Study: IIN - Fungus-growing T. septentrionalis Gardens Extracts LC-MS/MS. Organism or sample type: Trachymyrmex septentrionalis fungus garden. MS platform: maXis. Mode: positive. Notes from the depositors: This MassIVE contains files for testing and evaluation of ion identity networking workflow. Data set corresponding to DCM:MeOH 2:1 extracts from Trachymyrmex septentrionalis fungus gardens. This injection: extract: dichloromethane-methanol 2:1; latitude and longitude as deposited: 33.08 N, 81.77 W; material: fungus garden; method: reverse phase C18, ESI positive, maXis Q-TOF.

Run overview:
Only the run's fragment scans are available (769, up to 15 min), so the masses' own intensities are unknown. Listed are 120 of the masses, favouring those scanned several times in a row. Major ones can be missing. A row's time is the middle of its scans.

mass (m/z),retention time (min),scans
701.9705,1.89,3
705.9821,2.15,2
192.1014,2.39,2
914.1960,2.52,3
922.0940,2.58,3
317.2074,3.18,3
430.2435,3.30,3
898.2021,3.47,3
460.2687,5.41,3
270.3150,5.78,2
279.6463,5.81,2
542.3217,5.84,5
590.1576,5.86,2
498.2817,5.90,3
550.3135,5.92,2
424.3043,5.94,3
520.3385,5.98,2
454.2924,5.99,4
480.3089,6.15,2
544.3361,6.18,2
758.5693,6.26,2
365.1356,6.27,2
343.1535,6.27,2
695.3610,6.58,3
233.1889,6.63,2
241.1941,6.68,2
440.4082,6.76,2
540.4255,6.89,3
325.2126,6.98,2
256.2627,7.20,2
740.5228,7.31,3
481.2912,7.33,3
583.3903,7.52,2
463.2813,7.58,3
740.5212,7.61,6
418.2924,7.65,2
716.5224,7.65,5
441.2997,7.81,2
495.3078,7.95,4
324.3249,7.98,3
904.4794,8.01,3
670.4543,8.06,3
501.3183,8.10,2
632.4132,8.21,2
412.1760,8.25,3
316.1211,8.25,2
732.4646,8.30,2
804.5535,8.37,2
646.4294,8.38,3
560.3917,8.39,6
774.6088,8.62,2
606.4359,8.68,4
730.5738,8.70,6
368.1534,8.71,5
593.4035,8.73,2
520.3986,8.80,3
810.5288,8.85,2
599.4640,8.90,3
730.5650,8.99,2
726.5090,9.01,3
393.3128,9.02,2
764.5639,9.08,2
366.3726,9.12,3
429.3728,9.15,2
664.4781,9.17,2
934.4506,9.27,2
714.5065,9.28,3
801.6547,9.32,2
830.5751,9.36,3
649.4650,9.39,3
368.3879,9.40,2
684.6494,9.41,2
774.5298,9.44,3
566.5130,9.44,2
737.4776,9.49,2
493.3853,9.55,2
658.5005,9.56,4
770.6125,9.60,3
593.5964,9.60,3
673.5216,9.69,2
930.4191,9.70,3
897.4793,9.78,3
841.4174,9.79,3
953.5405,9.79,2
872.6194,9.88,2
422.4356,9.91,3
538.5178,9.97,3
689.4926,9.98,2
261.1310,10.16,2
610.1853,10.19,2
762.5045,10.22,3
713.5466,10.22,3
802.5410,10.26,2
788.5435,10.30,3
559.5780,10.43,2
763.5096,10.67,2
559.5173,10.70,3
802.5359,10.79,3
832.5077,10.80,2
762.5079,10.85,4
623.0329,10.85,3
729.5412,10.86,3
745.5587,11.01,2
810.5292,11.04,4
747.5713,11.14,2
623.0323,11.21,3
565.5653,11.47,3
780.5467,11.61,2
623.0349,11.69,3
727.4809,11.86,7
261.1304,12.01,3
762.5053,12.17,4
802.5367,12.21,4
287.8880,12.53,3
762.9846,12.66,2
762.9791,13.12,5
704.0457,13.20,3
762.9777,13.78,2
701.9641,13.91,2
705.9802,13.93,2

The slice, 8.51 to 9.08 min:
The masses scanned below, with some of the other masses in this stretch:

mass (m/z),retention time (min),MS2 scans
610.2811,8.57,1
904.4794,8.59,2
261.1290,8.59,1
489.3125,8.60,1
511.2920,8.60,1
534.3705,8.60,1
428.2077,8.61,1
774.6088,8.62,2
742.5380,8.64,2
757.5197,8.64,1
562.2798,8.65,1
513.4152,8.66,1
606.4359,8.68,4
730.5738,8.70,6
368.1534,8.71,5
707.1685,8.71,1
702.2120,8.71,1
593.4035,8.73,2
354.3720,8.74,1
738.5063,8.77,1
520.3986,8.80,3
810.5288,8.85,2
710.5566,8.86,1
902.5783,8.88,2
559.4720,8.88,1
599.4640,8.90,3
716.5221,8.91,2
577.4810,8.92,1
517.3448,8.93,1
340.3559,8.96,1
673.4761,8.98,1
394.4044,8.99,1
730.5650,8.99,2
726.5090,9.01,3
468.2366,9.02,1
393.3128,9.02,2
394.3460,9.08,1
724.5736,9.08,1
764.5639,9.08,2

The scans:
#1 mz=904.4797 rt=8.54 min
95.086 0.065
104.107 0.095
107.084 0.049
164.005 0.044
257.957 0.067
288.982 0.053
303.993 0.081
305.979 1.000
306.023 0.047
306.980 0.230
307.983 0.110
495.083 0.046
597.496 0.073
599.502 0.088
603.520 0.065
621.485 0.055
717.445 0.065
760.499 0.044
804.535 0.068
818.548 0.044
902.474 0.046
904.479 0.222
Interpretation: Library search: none. No formula scored well. Low-mass fragments fit 104.107 C5H14NO+, 95.086 C7H11+.

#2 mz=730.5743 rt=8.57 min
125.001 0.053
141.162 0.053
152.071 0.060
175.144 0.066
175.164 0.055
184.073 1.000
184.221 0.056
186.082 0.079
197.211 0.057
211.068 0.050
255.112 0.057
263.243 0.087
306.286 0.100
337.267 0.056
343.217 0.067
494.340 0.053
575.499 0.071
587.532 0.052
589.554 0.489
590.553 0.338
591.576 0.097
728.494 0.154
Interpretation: Ion formula probably C41H81NO7P+. Estimated probability 0.84. Likely class: Glycerophospholipids.
Fragment ions: m/z 125.001 C2H6O4P+ | m/z 152.071 C8H10NO2+ | m/z 184.073 C5H15NO4P+ | m/z 255.112 C13H20O3P+ | m/z 575.499 C37H67O4+ | m/z 589.554 C39H73O3+ | m/z 590.553 C38H72NO3+

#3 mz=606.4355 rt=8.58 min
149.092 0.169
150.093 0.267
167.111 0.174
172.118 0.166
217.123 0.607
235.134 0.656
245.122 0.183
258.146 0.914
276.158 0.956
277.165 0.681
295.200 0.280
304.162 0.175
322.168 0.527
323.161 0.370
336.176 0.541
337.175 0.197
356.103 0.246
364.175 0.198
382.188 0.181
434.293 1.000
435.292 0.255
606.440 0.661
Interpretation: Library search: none. No formula scored well. Low-mass fragments fit 172.118 C6H14N5O+.

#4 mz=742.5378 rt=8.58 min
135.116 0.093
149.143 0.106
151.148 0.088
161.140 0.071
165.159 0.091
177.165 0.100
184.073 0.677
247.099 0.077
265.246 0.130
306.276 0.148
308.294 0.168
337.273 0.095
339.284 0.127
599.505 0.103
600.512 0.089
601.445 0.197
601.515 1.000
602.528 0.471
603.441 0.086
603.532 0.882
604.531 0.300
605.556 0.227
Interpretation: Composition C41H77NO8P+; not identified further. Estimated probability 0.99. Likely class: Glycerophospholipids.
Fragment ions: m/z 135.116 C10H15+ | m/z 151.148 C11H19+ | m/z 177.165 C13H21+ | m/z 184.073 C5H15NO4P+ | m/z 308.294 C20H38NO+ | m/z 337.273 C21H37O3+ | m/z 599.505 C39H67O4+ | m/z 600.512 C35H71NO4P+ | m/z 601.515 C39H69O4+ | m/z 602.528 C35H73NO4P+ | m/z 603.441 C33H64O7P+ | m/z 603.532 C39H71O4+ | m/z 604.531 C38H70NO4+

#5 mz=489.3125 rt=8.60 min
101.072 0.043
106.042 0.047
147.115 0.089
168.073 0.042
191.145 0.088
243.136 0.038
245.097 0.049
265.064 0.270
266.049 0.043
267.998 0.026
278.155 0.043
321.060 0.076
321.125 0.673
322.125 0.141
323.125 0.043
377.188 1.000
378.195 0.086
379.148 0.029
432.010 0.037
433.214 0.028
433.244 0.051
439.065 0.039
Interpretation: C29H46O4P+; most likely C29H45O4P as [M+H]+. No structure assigned. Estimated probability 0.92. Likely class: Organic phosphoric acids and derivatives.
Fragment ions: m/z 245.097 C18H13O+ | m/z 321.125 C17H22O4P+ | m/z 377.188 C21H30O4P+

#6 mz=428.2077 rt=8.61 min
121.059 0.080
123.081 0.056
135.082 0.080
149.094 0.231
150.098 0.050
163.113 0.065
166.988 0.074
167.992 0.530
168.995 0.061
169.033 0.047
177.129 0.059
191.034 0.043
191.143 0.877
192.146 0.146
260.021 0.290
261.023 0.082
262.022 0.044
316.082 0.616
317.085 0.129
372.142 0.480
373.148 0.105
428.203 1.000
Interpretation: C25H34NOS2+; most likely C25H33NOS2 as [M+H]+. No structure assigned. Estimated probability 0.90. Likely class: Benzothiazoles.
Fragment ions: m/z 123.081 C8H11O+ | m/z 163.113 C11H15O+ | m/z 167.992 C7H6NS2+ | m/z 177.129 C12H17O+ | m/z 191.143 C13H19O+ | m/z 260.021 C13H10NOS2+ | m/z 316.082 C17H18NOS2+ | m/z 372.142 C21H26NOS2+ | m/z 428.203 C25H34NOS2+ precursor

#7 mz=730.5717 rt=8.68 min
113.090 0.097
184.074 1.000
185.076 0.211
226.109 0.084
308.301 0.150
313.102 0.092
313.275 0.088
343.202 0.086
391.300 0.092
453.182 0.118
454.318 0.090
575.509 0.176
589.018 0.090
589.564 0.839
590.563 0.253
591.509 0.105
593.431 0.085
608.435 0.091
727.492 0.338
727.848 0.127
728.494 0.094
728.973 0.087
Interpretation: Ion formula probably C41H81NO7P+. Estimated probability 0.63.
Fragment ions: m/z 313.275 C19H37O3+ | m/z 343.202 C18H32O4P+ | m/z 391.300 C28H39O+ | m/z 589.564 C36H78O3P+ | m/z 590.563 C35H77NO3P+ | m/z 591.509 C34H72O5P+

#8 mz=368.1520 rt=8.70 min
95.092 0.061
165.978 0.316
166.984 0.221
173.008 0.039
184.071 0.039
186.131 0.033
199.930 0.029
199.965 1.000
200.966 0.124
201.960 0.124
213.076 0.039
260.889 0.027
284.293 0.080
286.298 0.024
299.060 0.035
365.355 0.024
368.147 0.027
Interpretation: Ion formula probably C19H30NS3+. Much of the strong signal is not assigned to this ion.

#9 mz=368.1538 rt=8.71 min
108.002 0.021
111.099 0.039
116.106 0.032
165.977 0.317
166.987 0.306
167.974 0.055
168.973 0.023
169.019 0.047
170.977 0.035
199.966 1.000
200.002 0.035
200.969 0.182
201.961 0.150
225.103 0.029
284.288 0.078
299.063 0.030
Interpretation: Ion formula probably C19H30NS3+. Much of the strong signal is not assigned to this ion.

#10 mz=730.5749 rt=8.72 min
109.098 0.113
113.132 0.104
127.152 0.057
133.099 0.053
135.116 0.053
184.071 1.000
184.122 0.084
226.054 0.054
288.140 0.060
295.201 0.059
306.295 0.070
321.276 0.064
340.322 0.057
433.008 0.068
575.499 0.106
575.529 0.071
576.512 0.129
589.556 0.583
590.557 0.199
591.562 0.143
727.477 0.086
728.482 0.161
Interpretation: Ion formula probably C41H81NO7P+.

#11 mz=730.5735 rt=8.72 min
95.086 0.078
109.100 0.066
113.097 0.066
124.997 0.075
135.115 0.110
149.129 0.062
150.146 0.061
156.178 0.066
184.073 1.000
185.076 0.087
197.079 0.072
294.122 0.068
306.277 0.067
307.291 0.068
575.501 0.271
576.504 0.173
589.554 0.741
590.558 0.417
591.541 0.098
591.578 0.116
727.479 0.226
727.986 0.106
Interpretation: Ion formula probably C41H81NO7P+. Estimated probability 0.86. Likely class: Glycerophospholipids.
Fragment ions: m/z 95.086 C7H11+ | m/z 109.100 C8H13+ | m/z 113.097 C7H13O+ | m/z 184.073 C5H15NO4P+ | m/z 197.079 C10H13O4+ | m/z 306.277 C20H36NO+ | m/z 575.501 C37H67O4+ | m/z 589.554 C39H73O3+

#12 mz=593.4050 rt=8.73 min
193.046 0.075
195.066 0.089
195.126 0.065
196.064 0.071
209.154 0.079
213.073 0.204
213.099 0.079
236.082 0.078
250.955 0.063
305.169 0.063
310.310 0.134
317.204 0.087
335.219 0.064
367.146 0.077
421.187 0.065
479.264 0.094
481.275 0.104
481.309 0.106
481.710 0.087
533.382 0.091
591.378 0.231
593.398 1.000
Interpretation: Ion formula probably C32H58NaO8+. A better scan would help confirm this.

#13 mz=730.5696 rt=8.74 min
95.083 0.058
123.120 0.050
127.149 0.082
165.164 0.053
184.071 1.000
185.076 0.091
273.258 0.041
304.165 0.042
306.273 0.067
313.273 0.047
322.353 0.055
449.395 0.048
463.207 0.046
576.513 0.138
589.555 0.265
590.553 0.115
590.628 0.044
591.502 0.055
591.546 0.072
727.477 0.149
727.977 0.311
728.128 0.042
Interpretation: Ion formula probably C41H81NO7P+. Estimated probability 0.58.
Fragment ions: m/z 127.149 C9H19+ | m/z 165.164 C12H21+ | m/z 273.258 C20H33+ | m/z 304.165 C14H27NO4P+ | m/z 313.273 C19H37O3+ | m/z 449.395 C29H53O3+ | m/z 589.555 C39H73O3+ | m/z 590.553 C38H72NO3+ | m/z 591.546 C35H76O4P+

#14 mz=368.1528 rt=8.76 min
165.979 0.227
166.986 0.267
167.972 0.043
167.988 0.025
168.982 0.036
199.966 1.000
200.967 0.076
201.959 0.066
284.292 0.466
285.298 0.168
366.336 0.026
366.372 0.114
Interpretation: Ion formula probably C19H30NS3+. Much of the strong signal is not assigned to this ion.

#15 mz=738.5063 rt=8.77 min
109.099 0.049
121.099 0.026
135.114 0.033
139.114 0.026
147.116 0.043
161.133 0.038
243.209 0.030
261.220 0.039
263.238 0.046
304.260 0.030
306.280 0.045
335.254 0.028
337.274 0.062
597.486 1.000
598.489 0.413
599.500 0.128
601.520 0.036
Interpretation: PE 36:5, C41H72NO8P, [M+H]+; phosphatidylethanolamine by its class-specific fragments.
Fragment ions: m/z 147.116 C11H15+ | m/z 263.238 C18H31O+ | m/z 306.280 C20H36NO+ | m/z 337.274 C21H37O3+ | m/z 597.486 C39H65O4+

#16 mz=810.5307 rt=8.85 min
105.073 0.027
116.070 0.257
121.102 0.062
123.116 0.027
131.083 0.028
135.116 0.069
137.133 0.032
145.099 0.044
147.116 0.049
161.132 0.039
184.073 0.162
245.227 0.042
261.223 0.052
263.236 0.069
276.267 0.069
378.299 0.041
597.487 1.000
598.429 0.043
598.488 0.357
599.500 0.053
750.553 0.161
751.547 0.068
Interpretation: A weak lead: PS 38:5, C44H76NO10P, [M+H]+. Estimated probability 0.62.
Fragment ions: m/z 116.070 C5H10NO2+ | m/z 121.102 C9H13+ | m/z 135.116 C10H15+ | m/z 147.116 C11H15+ | m/z 184.073 C5H15NO4P+ | m/z 245.227 C18H29+ | m/z 261.223 C18H29O+ | m/z 263.236 C18H31O+ | m/z 276.267 C19H34N+ | m/z 378.299 C23H40NO3+

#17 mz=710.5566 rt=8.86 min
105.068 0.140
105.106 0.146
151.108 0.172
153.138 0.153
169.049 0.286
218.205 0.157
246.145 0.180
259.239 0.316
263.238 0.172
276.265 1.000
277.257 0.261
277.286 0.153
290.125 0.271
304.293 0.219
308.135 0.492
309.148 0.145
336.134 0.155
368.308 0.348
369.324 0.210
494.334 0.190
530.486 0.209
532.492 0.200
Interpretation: Ion formula probably C41H76NO8+. A better scan would help confirm this.

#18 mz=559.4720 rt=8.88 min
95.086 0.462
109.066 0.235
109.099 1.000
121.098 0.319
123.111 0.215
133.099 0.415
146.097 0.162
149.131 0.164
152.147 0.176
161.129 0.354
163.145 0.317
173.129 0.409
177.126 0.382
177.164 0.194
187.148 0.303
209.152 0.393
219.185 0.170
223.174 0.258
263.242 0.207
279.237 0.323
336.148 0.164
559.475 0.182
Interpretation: Ion formula probably C36H63O4+. Much of the strong signal is not assigned to this ion.

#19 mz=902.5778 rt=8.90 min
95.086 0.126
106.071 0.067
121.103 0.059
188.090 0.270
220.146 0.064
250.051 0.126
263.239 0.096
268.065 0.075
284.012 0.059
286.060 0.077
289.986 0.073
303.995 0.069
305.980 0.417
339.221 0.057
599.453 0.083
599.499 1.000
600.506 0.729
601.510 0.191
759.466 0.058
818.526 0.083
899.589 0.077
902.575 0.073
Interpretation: C47H85NO13P+; most likely C47H84NO13P as [M+H]+. No structure assigned. Estimated probability 0.91. Likely class: Glycerophospholipids. A better scan would help confirm this.
Possible structures for C47H84NO13P [M+H]+ (probability): CCCCCC=CCC=CCCCCCCCC(=O)OCC(COP(=O)(O)OCCNCC1(O)OCC(O)C(O)C1O)OC(=O)CCCCCCCC=CCC=CCCCCC (in silico): 0.20 | none of these: 0.80
Fragment ions: m/z 95.086 C7H11+ | m/z 188.090 C8H14NO4+ | m/z 250.051 C15H8NO3+ | m/z 263.239 C18H31O+ | m/z 268.065 C8H14NO9+ | m/z 599.453 C34H63O8+ | m/z 818.526 C46H77NO9P+ | m/z 902.575 C47H85NO13P+ precursor

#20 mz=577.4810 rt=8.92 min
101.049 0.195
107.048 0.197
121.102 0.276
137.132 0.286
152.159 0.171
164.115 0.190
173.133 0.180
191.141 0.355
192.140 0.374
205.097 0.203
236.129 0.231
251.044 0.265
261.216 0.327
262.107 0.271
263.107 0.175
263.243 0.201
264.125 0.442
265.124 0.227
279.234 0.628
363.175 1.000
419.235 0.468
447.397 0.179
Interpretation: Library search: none. No formula scored well. Low-mass fragments fit 121.102 C9H13+.

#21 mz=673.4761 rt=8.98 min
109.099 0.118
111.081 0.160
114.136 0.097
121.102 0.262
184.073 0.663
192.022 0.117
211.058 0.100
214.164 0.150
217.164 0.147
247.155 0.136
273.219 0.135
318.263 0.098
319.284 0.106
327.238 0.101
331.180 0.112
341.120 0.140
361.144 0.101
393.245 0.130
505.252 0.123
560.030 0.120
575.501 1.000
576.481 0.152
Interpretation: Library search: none. No formula scored well. Mass differences fit H3PO4 to 575.501. Low-mass fragments fit 121.102 C9H13+.

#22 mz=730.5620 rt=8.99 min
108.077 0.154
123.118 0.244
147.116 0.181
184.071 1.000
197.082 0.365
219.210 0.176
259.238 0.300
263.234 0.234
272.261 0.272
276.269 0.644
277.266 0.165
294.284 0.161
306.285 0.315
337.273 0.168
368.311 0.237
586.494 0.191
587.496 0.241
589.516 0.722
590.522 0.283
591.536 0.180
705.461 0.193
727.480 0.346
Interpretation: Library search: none. No formula scored well. Low-mass fragments fit 123.118 C9H15+.

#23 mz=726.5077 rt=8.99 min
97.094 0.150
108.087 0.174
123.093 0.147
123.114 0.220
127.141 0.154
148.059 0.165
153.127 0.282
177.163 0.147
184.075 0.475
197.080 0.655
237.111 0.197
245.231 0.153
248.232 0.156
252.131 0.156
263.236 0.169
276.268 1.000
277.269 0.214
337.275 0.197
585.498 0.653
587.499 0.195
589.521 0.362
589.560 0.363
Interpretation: Ion formula probably C40H73NO8P+. Estimated probability 0.58.
Fragment ions: m/z 148.059 C5H10NO4+ | m/z 153.127 C10H17O+ | m/z 177.163 C13H21+ | m/z 184.075 C12H10NO+ | m/z 197.080 C10H13O4+ | m/z 237.111 C13H17O4+ | m/z 263.236 C18H31O+ | m/z 276.268 C19H34N+ | m/z 337.275 C21H37O3+ | m/z 585.498 C35H70O4P+ | m/z 589.521 C38H69O4+ | m/z 589.560 C39H73O3+

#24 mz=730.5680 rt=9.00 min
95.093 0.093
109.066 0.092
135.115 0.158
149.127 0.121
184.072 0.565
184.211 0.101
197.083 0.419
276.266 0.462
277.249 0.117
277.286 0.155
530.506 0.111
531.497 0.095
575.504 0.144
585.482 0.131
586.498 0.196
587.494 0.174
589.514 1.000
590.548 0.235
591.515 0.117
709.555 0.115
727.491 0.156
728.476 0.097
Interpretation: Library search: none. No formula scored well. Low-mass fragments fit 149.127 C6H17N2O2+, 109.066 C7H9O+.

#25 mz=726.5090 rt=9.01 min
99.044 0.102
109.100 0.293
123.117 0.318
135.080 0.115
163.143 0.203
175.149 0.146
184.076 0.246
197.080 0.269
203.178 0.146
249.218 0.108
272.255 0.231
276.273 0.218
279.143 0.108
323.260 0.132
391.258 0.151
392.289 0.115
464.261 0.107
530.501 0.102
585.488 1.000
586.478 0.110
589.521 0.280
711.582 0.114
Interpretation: Ion formula probably C40H73NO8P+. Estimated probability 0.82. Likely class: Glycerophospholipids.
Fragment ions: m/z 99.044 C5H7O2+ | m/z 109.100 C8H13+ | m/z 123.117 C9H15+ | m/z 135.080 C9H11O+ | m/z 175.149 C13H19+ | m/z 184.076 C12H10NO+ | m/z 197.080 C10H13O4+ | m/z 203.178 C15H23+ | m/z 323.260 C20H35O3+ | m/z 391.258 C20H40O5P+ | m/z 392.289 C20H43NO4P+ | m/z 585.488 C38H65O4+ | m/z 589.521 C38H69O4+

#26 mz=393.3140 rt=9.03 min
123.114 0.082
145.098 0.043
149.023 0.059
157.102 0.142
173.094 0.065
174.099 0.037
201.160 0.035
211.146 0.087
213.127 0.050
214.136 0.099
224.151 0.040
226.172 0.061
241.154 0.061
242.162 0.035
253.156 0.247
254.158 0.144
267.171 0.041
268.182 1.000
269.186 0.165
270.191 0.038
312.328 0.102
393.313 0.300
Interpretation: Ion formula probably C28H41O+. This spectrum alone may not be enough to confirm it. Estimated probability 0.53.
Possible structures for C28H40O [M+H]+ (probability): Ergosta-4,6,8(14),22-tetraen-3-one, CC(C)C(C)C=CC(C)C1CCC2=C3C=CC4=CC(=O)CCC4(C)C3CCC21C: 0.18 | none of these: 0.82
Fragment ions: m/z 157.102 C12H13+ | m/z 211.146 C16H19+ | m/z 213.127 C15H17O+ | m/z 253.156 C18H21O+ | m/z 393.313 C28H41O+ precursor

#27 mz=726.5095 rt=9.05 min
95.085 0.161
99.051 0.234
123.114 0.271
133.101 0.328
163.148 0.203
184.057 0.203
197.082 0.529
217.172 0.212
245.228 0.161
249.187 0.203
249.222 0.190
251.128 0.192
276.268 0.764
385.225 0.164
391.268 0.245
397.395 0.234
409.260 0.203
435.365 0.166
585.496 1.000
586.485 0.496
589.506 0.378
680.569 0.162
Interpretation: Ion formula probably C40H73NO8P+. Estimated probability 0.58.
Fragment ions: m/z 95.085 C7H11+ | m/z 133.101 C10H13+ | m/z 163.148 C12H19+ | m/z 197.082 C10H13O4+ | m/z 245.228 C18H29+ | m/z 249.222 C17H29O+ | m/z 251.128 C14H19O4+ | m/z 276.268 C19H34N+ | m/z 586.485 C37H64NO4+

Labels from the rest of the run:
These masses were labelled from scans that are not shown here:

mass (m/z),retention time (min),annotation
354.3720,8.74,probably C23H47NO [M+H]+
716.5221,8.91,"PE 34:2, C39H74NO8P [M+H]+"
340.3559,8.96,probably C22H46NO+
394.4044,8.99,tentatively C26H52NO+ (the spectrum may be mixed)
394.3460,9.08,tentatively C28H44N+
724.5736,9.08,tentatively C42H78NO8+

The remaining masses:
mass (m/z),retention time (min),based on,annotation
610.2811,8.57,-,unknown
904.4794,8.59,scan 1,unknown
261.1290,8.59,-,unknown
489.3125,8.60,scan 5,probably C29H45O4P [M+H]+
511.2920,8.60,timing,probably [M+Na]+ of the molecule that gives 489.3125 (C29H45O4P)
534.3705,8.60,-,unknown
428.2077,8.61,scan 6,probably C25H33NOS2 [M+H]+
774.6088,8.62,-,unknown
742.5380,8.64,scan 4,C41H77NO8P+
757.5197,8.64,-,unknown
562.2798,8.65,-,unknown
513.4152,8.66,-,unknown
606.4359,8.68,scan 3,unknown
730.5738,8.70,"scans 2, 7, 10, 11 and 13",tentatively C41H81NO7P+
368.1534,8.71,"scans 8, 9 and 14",tentatively C19H30NS3+ (the spectrum may be mixed)
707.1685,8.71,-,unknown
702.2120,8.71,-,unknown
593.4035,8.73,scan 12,tentatively C32H58NaO8+
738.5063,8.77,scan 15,"PE 36:5, C41H72NO8P [M+H]+"
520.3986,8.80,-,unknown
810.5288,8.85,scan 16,"tentatively PS 38:5, C44H76NO10P [M+H]+"
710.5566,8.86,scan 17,tentatively C41H76NO8+
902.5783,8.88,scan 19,probably C47H84NO13P [M+H]+
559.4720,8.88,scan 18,tentatively C36H63O4+ (the spectrum may be mixed)
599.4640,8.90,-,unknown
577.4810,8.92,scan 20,unknown
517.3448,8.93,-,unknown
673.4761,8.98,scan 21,unknown
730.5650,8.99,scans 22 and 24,unknown
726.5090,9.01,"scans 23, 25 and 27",tentatively C40H73NO8P+
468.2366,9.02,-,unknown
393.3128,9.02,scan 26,tentatively C28H41O+
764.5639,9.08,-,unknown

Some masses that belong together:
- At 8.60 min, 2 masses probably come from one molecule, C29H45O4P: 489.3125 [M+H]+ and 511.2920 [M+Na]+.